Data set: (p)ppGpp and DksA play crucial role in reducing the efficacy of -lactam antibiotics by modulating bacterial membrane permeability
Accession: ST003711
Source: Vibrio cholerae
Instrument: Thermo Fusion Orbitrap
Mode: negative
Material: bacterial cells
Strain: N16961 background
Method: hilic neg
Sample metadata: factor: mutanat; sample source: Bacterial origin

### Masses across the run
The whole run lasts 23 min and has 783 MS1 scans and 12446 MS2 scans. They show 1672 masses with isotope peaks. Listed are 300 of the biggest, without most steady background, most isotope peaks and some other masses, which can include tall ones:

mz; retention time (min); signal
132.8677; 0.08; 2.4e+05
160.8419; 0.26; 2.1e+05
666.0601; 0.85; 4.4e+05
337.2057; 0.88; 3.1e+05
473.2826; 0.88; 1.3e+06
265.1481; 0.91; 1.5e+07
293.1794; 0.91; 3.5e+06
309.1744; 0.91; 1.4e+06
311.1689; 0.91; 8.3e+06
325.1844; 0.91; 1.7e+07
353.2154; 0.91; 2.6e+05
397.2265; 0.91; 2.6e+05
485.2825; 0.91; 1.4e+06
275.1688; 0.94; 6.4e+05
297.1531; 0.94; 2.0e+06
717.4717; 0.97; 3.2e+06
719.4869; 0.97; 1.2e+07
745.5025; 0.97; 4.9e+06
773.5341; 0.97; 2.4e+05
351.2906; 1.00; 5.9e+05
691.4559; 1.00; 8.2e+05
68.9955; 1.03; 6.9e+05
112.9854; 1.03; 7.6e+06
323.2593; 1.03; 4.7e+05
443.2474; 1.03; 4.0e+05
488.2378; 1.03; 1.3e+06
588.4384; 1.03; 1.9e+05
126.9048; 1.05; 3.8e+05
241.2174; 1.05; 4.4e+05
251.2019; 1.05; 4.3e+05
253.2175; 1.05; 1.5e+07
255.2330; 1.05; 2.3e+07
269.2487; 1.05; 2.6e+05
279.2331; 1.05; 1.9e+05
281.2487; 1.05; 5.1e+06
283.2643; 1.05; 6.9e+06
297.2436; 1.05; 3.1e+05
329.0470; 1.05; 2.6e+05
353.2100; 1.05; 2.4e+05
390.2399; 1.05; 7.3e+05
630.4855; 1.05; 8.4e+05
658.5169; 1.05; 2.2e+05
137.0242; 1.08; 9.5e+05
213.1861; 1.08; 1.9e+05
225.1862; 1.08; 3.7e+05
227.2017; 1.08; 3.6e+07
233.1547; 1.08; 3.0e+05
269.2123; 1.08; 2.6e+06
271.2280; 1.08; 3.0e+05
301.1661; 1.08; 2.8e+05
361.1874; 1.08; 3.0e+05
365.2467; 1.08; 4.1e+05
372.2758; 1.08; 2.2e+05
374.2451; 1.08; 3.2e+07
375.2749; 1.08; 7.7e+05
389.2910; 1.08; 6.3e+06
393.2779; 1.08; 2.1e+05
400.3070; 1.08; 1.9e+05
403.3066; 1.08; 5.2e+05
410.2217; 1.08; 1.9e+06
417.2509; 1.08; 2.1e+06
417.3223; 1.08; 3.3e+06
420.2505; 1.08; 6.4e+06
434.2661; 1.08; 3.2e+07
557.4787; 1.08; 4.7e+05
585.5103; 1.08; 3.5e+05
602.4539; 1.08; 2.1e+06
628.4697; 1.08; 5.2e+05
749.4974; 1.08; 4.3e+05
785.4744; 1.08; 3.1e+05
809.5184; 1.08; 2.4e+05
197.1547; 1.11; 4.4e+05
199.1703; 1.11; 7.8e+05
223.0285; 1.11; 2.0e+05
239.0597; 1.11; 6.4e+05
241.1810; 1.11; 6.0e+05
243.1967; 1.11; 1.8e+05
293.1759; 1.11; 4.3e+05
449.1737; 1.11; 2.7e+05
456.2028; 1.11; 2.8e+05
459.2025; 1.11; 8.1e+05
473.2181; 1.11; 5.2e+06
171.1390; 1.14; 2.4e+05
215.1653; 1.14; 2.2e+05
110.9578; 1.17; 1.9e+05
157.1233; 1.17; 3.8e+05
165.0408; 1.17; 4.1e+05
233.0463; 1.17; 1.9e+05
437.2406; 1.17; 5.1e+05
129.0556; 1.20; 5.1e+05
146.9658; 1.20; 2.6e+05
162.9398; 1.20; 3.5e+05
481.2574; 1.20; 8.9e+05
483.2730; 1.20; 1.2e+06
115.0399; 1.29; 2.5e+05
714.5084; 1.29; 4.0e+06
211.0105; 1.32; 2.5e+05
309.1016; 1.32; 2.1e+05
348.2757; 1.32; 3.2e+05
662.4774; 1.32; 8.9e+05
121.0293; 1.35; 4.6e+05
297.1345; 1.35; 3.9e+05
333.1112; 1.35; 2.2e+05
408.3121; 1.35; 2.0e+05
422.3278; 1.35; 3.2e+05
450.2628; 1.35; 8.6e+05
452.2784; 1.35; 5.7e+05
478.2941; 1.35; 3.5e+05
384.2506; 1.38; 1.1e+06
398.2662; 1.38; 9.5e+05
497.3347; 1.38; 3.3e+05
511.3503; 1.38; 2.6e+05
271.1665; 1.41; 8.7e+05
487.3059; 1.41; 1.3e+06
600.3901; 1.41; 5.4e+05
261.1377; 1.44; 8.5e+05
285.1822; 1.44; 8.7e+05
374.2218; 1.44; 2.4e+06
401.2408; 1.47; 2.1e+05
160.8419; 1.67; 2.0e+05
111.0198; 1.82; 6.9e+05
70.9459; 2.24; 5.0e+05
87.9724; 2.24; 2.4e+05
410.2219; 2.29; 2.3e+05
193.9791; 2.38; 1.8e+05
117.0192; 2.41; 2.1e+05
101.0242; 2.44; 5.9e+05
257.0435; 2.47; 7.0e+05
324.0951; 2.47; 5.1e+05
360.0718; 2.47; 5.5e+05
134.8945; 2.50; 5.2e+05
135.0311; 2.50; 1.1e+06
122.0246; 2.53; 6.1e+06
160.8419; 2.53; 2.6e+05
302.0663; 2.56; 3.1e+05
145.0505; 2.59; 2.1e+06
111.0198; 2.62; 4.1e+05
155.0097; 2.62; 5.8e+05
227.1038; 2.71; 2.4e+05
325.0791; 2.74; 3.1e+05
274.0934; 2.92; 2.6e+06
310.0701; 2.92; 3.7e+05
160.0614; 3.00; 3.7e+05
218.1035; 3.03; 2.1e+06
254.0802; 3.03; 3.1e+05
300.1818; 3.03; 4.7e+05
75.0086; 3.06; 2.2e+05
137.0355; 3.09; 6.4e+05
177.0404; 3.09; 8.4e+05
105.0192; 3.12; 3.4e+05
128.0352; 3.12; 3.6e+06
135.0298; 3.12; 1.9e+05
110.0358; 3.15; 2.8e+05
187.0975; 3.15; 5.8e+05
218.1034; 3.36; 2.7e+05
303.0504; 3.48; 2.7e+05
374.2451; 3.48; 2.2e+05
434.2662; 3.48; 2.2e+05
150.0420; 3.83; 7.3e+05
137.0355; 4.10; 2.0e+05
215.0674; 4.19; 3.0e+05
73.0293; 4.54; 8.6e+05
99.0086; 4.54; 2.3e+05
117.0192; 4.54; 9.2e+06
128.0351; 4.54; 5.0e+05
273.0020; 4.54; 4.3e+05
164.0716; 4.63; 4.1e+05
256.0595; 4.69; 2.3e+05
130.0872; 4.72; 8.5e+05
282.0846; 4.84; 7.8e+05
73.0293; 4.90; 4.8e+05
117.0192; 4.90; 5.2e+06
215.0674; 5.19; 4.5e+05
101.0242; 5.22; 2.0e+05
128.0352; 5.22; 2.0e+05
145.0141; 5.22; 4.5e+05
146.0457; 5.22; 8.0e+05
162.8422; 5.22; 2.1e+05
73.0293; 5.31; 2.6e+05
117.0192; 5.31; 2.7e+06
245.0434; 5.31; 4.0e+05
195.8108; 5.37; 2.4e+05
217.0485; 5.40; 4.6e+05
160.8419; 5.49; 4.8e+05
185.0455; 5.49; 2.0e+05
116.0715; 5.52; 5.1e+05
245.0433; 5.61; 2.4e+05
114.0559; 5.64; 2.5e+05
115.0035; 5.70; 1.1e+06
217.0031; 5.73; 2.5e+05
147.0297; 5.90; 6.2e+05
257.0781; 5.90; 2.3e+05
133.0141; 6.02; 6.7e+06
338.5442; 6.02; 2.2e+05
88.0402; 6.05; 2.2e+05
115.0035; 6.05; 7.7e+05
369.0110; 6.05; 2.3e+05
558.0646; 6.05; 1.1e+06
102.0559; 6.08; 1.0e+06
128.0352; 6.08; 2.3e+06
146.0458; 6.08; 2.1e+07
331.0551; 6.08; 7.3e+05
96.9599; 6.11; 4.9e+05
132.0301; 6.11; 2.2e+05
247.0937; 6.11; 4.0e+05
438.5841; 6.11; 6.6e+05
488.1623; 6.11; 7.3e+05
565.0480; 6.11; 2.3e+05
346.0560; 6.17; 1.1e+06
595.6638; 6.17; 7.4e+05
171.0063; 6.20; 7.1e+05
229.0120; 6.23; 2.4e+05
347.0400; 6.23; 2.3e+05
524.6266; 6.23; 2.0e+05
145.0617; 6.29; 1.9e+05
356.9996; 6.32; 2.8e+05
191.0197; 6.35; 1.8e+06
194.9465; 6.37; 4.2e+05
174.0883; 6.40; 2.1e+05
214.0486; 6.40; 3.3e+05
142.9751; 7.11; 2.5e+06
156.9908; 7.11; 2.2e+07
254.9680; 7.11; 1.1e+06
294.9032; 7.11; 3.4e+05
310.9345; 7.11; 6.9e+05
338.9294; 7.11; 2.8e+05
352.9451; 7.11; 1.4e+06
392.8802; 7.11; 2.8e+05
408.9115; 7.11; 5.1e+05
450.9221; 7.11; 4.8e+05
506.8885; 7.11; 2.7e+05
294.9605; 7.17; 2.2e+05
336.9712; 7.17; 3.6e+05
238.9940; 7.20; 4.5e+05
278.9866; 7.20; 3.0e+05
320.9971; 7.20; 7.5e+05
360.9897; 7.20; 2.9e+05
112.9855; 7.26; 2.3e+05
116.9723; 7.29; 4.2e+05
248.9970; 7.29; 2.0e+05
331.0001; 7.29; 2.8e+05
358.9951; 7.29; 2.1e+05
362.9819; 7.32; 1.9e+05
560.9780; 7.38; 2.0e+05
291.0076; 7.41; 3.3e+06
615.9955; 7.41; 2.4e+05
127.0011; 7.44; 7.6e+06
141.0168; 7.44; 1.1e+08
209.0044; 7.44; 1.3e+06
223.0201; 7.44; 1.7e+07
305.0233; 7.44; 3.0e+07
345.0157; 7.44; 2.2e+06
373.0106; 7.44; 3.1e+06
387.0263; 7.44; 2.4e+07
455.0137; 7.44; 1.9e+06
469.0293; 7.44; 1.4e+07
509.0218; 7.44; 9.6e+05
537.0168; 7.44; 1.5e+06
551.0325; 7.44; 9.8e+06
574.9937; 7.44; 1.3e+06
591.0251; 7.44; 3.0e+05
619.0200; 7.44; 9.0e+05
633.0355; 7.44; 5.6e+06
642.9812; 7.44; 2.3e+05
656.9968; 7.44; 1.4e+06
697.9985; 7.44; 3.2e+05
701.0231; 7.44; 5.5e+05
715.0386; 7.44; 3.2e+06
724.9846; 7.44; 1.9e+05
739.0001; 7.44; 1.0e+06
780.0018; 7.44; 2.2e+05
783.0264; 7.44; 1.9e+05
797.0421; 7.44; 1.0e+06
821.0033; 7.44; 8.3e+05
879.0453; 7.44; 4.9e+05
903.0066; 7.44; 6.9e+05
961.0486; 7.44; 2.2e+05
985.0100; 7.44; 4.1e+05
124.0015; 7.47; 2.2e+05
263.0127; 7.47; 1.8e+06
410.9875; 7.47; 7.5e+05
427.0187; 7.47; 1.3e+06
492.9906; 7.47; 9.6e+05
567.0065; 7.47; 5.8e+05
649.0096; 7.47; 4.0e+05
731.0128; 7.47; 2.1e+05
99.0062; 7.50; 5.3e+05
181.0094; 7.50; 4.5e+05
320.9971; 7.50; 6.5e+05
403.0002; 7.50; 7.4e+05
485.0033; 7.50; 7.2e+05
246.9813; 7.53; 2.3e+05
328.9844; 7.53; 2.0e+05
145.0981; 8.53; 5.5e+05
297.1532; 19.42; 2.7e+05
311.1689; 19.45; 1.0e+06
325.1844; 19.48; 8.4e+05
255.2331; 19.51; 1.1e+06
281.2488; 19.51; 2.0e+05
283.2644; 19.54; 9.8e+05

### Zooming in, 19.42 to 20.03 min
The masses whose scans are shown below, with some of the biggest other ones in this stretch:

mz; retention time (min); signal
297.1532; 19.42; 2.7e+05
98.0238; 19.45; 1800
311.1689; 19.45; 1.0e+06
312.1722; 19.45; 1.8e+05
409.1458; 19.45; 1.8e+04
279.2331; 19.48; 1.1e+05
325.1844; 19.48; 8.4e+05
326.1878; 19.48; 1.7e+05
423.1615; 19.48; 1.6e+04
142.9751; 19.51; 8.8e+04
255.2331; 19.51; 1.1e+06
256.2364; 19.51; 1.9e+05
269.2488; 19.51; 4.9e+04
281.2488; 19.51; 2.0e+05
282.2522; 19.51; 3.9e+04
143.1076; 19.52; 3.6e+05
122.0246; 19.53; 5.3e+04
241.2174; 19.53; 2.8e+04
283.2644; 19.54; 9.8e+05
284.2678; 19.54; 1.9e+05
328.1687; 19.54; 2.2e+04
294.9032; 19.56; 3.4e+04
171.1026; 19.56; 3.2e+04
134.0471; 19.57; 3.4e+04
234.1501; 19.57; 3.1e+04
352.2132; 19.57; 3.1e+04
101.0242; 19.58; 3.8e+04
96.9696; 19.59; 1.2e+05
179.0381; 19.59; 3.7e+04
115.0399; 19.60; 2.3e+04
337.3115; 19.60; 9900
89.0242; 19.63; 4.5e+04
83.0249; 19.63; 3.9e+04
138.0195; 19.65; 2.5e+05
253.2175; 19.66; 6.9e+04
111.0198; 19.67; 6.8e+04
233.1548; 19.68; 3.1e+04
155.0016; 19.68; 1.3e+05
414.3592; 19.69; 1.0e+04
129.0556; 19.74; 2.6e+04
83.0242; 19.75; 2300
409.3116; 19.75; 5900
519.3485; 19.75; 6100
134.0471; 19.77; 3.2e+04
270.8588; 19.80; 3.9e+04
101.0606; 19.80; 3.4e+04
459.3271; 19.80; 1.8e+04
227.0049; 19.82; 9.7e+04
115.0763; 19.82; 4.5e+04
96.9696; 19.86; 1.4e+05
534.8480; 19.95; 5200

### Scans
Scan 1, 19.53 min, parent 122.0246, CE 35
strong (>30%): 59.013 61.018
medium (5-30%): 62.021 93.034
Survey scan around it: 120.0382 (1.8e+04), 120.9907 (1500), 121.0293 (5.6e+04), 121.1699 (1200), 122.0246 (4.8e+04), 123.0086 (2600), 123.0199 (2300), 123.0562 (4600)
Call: The ion is C6H4NO2-. This scan alone may not settle the call.

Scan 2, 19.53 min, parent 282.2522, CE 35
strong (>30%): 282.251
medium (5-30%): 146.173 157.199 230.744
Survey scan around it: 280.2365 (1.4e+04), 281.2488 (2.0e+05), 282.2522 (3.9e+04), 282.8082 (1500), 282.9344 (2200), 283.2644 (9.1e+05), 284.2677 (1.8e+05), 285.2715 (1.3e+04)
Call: Ion formula probably C18H33O2-. The selected precursor is its M+1 isotope peak.

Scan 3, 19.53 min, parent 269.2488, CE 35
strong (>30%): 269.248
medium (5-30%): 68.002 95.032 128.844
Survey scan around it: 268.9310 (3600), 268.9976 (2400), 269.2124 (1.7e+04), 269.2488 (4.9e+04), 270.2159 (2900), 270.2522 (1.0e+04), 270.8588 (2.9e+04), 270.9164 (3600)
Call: Ion formula probably C17H33O2-. This scan alone may not settle the call.

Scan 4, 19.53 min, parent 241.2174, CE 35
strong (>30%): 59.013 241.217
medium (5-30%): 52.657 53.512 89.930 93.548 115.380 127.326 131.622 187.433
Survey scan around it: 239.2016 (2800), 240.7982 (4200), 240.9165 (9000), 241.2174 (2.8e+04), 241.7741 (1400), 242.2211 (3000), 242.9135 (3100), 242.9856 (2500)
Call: The ion is C15H29O2-. This scan alone may not settle the call. Much of the strong signal is not assigned to this ion.

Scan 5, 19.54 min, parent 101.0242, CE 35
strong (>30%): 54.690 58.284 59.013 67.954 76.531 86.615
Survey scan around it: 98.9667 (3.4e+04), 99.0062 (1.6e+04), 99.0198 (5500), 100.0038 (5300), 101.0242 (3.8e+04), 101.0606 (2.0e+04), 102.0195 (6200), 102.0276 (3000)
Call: The ion is C4H5O3-. This scan alone may not settle the call. Much of the strong signal is not assigned to this ion.

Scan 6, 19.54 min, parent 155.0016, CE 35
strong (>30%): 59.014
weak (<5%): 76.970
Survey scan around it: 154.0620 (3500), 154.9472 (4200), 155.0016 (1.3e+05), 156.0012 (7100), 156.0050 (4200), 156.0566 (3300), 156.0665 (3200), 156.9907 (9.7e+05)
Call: Ion formula probably C3H7O5S-. The call may need more than this one scan.
Possible structures for C3H8O5S [M-H]- (probability): LLQ, O=S(=O)(O)CC(O)CO: 0.45; 2,2-dihydroxypropane-1-sulfonic acid, CC(O)(O)CS(=O)(=O)O: 0.03; something else: 0.52
Annotated peaks: 59.014 C2H3O2-

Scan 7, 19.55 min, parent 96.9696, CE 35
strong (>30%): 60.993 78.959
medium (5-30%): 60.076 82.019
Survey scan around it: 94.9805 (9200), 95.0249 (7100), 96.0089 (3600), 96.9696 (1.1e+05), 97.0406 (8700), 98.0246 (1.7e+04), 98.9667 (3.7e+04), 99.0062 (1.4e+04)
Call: Ion formula probably CH2ClO3-. This scan alone may not settle the call.
Annotated peaks: 60.993 CHO3-; 78.959 CClO2-

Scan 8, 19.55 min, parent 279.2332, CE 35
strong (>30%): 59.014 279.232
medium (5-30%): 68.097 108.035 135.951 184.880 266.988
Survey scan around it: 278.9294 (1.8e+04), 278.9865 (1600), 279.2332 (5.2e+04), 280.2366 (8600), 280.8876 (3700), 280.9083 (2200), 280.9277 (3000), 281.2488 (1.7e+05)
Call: Ion formula probably C18H31O2-. This scan alone may not settle the call.
Annotated peaks: 59.014 C2H3O2-; 279.232 C18H31O2- (precursor)

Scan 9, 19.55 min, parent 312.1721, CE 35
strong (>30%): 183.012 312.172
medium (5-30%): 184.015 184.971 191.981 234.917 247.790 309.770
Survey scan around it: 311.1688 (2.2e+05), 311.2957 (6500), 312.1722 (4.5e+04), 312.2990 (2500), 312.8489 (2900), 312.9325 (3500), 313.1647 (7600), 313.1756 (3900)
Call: The ion is C17H27O3S-. The selected precursor is its M+1 isotope peak.

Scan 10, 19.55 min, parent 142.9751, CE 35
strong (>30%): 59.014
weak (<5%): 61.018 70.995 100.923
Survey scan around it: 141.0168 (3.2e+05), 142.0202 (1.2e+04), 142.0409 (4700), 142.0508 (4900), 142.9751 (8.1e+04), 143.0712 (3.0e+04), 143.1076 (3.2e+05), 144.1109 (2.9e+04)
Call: Ion formula probably C2H4ClO5-. Another ion of the same compound would help confirm this. The spectrum may be mixed.

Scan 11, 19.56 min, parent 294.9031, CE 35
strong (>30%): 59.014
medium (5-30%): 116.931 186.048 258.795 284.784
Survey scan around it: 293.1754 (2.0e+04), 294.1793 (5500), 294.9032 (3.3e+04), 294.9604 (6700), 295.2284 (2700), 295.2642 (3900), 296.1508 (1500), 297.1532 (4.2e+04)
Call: Likely salt cluster ion: C4H6O8ClK2-. This scan alone may not settle the call.

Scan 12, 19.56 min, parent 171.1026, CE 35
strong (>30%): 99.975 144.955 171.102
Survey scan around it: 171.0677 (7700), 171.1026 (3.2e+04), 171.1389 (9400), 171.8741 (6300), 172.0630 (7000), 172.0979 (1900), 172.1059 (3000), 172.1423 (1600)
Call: Ion formula probably C9H15O3-. This scan alone may not settle the call.

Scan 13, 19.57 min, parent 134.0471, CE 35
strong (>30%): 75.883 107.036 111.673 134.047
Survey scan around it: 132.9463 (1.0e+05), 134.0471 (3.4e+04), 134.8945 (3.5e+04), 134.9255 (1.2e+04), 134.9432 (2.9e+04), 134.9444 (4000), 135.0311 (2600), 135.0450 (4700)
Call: The ion is C5H4N5-. This scan alone may not settle the call.

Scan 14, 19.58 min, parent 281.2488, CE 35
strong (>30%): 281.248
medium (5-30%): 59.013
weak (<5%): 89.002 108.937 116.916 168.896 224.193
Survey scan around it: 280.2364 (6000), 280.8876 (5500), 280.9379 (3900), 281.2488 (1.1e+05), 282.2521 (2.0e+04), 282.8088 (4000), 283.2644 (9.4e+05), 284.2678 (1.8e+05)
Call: Ion formula probably C18H33O2-.

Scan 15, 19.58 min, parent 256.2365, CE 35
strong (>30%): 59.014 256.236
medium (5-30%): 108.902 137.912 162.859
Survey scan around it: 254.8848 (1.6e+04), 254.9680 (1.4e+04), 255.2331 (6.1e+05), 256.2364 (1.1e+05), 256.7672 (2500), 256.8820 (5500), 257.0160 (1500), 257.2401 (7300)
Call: Ion C16H31O2-, likely [M-H]- of C16H32O2; structure open. Class: Fatty Acyls. The selected precursor is its M+1 isotope peak.

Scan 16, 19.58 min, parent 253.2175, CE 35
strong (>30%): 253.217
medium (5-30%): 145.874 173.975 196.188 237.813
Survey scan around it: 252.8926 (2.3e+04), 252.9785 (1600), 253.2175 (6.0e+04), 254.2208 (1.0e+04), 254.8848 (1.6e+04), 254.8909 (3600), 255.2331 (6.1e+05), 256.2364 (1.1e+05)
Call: Ion formula probably C16H29O2-.

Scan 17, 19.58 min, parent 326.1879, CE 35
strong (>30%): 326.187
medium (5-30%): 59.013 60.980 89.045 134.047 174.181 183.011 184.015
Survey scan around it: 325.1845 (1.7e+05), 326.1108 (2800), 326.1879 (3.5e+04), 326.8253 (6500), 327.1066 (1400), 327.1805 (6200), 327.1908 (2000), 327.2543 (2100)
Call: The ion is C18H29O3S-. The selected precursor is its M+1 isotope peak.

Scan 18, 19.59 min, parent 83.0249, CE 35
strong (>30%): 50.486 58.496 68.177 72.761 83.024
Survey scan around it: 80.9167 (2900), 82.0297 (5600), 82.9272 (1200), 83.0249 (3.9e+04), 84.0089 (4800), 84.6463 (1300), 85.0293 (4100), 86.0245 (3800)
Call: Ion formula probably C3H3N2O-. This scan alone may not settle the call. Much of the strong signal is not assigned to this ion.

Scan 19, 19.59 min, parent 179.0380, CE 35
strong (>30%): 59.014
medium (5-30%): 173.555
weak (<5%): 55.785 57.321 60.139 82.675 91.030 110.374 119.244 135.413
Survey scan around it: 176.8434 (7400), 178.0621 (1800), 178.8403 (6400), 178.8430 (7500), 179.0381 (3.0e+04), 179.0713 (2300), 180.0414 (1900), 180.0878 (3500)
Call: Ion C6H11O4S-, likely [M-H]- of C6H12O4S; structure open. This scan alone may not settle the call.
Annotated peaks: 59.014 C2H3O2-

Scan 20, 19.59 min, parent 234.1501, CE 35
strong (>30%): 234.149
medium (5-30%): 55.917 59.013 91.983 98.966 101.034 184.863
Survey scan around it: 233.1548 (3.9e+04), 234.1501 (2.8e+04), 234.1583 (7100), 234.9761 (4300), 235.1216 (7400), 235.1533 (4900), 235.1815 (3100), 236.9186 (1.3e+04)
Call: Ion formula probably C14H20NO2-. This scan alone may not settle the call.

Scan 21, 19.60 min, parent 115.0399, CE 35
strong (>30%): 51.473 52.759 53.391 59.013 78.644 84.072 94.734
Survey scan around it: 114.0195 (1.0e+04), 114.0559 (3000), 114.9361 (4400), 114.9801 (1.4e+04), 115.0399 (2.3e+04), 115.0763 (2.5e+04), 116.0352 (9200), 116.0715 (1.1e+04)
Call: The ion is C5H7O3-. This scan alone may not settle the call. Much of the strong signal is not assigned to this ion. The spectrum may be mixed.

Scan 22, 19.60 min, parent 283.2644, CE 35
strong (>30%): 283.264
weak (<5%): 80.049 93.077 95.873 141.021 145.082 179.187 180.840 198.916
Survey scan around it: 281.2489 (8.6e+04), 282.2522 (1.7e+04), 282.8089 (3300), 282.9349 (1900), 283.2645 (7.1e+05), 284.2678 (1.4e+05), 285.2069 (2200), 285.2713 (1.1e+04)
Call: Ion formula probably C18H35O2-.

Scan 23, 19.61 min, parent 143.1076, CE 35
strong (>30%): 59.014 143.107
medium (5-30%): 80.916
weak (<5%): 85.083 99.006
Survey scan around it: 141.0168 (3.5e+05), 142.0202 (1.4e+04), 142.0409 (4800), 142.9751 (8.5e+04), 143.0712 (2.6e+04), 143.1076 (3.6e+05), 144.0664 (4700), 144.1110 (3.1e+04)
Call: Ion C8H15O2-, likely [M-H]- of C8H16O2; structure open.
Possible structures for C8H16O2 [M-H]- (probability): octanoate, CCCCCCCC(=O)O: 0.33; Hexyl acetate, CCCCCCOC(C)=O: 0.04; something else: 0.63
Annotated peaks: 59.014 C2H3O2-; 143.107 C8H15O2- (precursor)

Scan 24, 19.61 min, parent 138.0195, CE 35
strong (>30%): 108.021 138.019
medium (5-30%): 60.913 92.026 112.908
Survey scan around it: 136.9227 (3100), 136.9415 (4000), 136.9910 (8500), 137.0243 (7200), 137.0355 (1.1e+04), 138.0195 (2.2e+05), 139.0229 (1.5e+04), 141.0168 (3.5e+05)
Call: Ion C6H4NO3-, likely [M-H]- of C6H5NO3; structure open.

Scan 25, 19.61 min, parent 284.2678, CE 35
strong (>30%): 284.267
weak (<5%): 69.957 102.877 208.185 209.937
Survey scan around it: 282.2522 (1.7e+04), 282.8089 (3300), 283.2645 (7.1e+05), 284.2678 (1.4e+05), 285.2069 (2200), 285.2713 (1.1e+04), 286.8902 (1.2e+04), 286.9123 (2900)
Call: Ion formula probably C18H35O2-. The selected precursor is its M+1 isotope peak.

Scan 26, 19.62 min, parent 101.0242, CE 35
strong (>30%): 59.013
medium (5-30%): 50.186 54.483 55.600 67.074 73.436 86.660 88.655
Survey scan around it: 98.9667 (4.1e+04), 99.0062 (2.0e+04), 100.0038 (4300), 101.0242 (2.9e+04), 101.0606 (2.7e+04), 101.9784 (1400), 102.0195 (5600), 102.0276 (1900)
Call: The ion is C4H5O3-. This scan alone may not settle the call. Much of the strong signal is not assigned to this ion. The spectrum may be mixed.

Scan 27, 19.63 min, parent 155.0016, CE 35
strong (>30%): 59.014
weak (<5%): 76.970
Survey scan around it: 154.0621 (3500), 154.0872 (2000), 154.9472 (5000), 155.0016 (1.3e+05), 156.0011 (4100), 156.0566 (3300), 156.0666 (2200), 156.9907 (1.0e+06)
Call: Ion formula probably C3H7O5S-. The call may need more than this one scan.
Possible structures for C3H8O5S [M-H]- (probability): LLQ, O=S(=O)(O)CC(O)CO: 0.45; 2,2-dihydroxypropane-1-sulfonic acid, CC(O)(O)CS(=O)(=O)O: 0.03; something else: 0.52
Annotated peaks: 59.014 C2H3O2-

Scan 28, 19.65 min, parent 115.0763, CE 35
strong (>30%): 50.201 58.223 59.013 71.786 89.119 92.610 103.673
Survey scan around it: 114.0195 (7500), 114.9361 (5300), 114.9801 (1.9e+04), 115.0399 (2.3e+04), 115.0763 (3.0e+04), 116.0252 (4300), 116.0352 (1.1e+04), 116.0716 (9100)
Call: The ion is C6H11O2-. This scan alone may not settle the call. Much of the strong signal is not assigned to this ion. The spectrum may be mixed.

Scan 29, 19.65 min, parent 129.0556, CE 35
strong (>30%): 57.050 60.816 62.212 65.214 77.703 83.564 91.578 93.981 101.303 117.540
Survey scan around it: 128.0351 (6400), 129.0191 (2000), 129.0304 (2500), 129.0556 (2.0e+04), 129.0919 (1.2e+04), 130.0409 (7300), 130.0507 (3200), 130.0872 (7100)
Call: Ion formula probably C6H9O3-. This scan alone may not settle the call. Much of the strong signal is not assigned to this ion. The spectrum may be mixed.

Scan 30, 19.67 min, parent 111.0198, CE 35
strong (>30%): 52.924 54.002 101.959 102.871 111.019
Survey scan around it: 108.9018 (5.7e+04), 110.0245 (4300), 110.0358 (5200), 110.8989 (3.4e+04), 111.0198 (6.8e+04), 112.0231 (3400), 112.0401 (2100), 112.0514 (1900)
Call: Reads as inorganic or metal-containing ion.

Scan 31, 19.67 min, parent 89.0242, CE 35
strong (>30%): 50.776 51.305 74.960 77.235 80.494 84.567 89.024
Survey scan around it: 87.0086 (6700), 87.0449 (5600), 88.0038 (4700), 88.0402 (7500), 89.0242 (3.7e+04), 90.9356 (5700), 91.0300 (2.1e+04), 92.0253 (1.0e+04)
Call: The ion is C3H5O3-. Possibly formed in the source. Much of the strong signal is not assigned to this ion.

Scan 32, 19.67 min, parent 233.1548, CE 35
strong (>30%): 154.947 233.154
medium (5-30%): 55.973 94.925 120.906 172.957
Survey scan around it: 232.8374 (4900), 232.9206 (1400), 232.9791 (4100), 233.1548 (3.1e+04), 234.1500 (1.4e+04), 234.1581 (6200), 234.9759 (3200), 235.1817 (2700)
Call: The ion is C15H21O2-. Possibly formed in the source. Much of the strong signal is not assigned to this ion.

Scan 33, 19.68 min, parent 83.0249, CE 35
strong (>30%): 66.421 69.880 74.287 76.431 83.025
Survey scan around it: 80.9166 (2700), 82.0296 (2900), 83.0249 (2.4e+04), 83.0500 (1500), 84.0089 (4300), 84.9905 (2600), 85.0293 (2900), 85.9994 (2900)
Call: The ion is C3H3N2O-. This scan alone may not settle the call. Much of the strong signal is not assigned to this ion.

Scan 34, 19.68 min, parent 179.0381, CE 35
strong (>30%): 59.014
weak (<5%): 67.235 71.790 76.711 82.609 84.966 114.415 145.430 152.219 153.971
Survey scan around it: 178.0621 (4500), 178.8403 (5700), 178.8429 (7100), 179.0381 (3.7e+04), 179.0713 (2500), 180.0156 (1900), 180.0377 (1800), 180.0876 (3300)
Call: Ion C6H11O4S-, likely [M-H]- of C6H12O4S; structure open. This scan alone may not settle the call.
Annotated peaks: 59.014 C2H3O2-

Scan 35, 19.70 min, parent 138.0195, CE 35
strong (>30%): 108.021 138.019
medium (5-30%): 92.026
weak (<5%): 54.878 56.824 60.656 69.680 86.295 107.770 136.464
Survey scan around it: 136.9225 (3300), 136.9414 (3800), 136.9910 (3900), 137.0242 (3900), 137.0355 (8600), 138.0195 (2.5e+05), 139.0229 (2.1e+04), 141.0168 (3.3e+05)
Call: [M-H]- of C6H5NO3; best candidate, uncertain: 4-Nitrophenol, O=[N+]([O-])c1ccc(O)cc1.

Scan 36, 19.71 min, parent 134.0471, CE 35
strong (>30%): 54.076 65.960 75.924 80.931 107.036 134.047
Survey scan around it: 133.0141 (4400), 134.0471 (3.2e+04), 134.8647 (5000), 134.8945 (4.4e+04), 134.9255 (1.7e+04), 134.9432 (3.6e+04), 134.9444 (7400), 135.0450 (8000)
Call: The ion is C5H4N5-. This scan alone may not settle the call. Much of the strong signal is not assigned to this ion.

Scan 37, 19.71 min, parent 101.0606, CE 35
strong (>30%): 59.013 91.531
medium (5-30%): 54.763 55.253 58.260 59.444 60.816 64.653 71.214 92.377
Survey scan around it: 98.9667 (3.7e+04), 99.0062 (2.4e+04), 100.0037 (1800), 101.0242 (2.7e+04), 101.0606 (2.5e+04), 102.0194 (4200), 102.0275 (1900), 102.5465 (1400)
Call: Ion formula probably C5H9O2-. This scan alone may not settle the call. Much of the strong signal is not assigned to this ion. The spectrum may be mixed.

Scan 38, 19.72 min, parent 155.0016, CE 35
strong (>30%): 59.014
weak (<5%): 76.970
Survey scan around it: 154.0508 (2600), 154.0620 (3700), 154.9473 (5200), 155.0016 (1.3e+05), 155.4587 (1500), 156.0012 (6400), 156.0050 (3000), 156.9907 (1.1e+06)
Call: Ion formula probably C3H7O5S-. The call may need more than this one scan.
Possible structures for C3H8O5S [M-H]- (probability): LLQ, O=S(=O)(O)CC(O)CO: 0.39; something else: 0.61
Annotated peaks: 59.014 C2H3O2-

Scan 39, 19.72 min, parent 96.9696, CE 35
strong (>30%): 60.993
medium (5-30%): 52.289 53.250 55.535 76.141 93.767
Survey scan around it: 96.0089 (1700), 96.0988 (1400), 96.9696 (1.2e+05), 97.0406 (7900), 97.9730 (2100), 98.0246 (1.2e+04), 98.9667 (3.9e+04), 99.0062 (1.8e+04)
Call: Ion formula probably CH2ClO3-. This scan alone may not settle the call.
Annotated peaks: 60.993 CHO3-

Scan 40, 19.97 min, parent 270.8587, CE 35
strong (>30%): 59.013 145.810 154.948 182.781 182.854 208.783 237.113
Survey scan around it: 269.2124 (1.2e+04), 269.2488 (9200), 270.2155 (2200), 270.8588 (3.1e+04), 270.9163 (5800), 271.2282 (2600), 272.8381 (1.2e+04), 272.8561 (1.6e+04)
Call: Reads as inorganic or metal-containing ion.

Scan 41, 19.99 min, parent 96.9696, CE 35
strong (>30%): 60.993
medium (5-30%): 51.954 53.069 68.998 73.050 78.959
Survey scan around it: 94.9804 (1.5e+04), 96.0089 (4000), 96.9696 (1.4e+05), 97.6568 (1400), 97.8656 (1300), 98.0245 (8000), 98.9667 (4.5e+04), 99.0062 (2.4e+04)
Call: Ion formula probably CH2ClO3-. This scan alone may not settle the call.
Annotated peaks: 60.993 CHO3-; 78.959 CClO2-

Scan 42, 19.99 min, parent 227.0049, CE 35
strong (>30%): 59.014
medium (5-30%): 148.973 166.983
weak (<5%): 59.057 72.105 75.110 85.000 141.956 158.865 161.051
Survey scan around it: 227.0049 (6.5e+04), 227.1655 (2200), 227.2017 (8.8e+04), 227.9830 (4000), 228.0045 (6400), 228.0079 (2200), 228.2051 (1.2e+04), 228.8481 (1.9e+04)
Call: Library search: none. Candidate ion formulas, none certain: C6H11O5S2- 0.22. The spectrum may be mixed.

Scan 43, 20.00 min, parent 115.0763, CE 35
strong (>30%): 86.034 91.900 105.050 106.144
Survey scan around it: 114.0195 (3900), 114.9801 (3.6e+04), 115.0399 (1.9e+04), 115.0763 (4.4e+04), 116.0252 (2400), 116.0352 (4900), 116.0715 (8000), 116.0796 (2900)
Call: Ion formula probably C6H11O2-. This scan alone may not settle the call. Much of the strong signal is not assigned to this ion. The spectrum may be mixed.

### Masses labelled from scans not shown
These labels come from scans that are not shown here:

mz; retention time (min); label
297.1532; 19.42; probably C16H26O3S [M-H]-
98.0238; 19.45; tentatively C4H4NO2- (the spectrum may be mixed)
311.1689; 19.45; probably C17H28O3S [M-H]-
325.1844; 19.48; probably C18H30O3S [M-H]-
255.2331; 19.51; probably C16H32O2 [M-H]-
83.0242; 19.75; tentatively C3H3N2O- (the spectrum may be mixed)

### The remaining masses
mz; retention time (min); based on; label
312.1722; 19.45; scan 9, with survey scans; probably an isotope peak of 311.1689
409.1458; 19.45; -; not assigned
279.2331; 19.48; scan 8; tentatively C18H31O2-
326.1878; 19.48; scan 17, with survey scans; probably an isotope peak of 325.1844
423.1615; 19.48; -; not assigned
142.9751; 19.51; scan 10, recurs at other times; tentatively C2H4ClO5- (the spectrum may be mixed) (perhaps background, or a peak's tail)
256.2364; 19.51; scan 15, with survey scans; probably an isotope peak of 255.2331
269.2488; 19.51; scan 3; tentatively C17H33O2-
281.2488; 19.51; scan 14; tentatively C18H33O2-
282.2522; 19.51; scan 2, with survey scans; probably an isotope peak of 281.2488
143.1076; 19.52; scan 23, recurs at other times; probably C8H16O2 [M-H]- (perhaps background, or a peak's tail)
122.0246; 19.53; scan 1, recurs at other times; probably C6H4NO2- (perhaps background, or a peak's tail)
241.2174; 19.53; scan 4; probably C15H29O2- (the spectrum may be mixed)
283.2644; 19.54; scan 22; tentatively C18H35O2-
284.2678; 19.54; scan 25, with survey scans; probably an isotope peak of 283.2644
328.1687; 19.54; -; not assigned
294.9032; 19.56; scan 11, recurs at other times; probably a salt cluster ion (perhaps background, or a peak's tail)
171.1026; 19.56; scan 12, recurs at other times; tentatively C9H15O3- (perhaps background, or a peak's tail)
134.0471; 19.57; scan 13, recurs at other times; probably C5H4N5- (perhaps background, or a peak's tail)
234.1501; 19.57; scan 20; tentatively C14H20NO2-
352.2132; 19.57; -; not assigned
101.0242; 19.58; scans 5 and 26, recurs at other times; probably C4H5O3- (the spectrum may be mixed) (perhaps background, or a peak's tail)
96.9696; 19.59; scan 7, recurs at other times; tentatively CH2ClO3- (perhaps background, or a peak's tail)
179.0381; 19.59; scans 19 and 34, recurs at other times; probably C6H12O4S [M-H]- (perhaps background, or a peak's tail)
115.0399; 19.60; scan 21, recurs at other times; probably C5H7O3- (the spectrum may be mixed) (perhaps background, or a peak's tail)
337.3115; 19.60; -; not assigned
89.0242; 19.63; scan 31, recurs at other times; probably C3H5O3- (the spectrum may be mixed) (perhaps background, or a peak's tail)
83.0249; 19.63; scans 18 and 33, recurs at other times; tentatively C3H3N2O- (the spectrum may be mixed) (perhaps background, or a peak's tail)
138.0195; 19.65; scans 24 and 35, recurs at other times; tentatively 4-Nitrophenol, C6H5NO3 [M-H]-, usually a lab contaminant (perhaps background, or a peak's tail)
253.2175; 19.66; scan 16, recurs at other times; tentatively C16H29O2- (perhaps background, or a peak's tail)
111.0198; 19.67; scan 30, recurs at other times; probably an inorganic or metal-containing ion (perhaps background, or a peak's tail)
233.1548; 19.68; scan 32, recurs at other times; probably C15H21O2- (the spectrum may be mixed) (perhaps background, or a peak's tail)
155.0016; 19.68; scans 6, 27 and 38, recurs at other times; tentatively C3H7O5S- (perhaps background, or a peak's tail)
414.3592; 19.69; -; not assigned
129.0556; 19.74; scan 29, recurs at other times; tentatively C6H9O3- (the spectrum may be mixed) (perhaps background, or a peak's tail)
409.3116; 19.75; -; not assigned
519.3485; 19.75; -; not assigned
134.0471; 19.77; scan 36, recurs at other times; probably C5H4N5- (the spectrum may be mixed) (perhaps background, or a peak's tail)
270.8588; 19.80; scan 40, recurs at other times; probably an inorganic or metal-containing ion (perhaps background, or a peak's tail)
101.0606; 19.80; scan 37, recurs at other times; tentatively C5H9O2- (the spectrum may be mixed) (perhaps background, or a peak's tail)
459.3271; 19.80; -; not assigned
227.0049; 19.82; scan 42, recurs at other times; not assigned (perhaps background, or a peak's tail)
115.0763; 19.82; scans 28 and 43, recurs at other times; probably C6H11O2- (the spectrum may be mixed) (perhaps background, or a peak's tail)
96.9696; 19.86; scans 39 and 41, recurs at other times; tentatively CH2ClO3- (perhaps background, or a peak's tail)
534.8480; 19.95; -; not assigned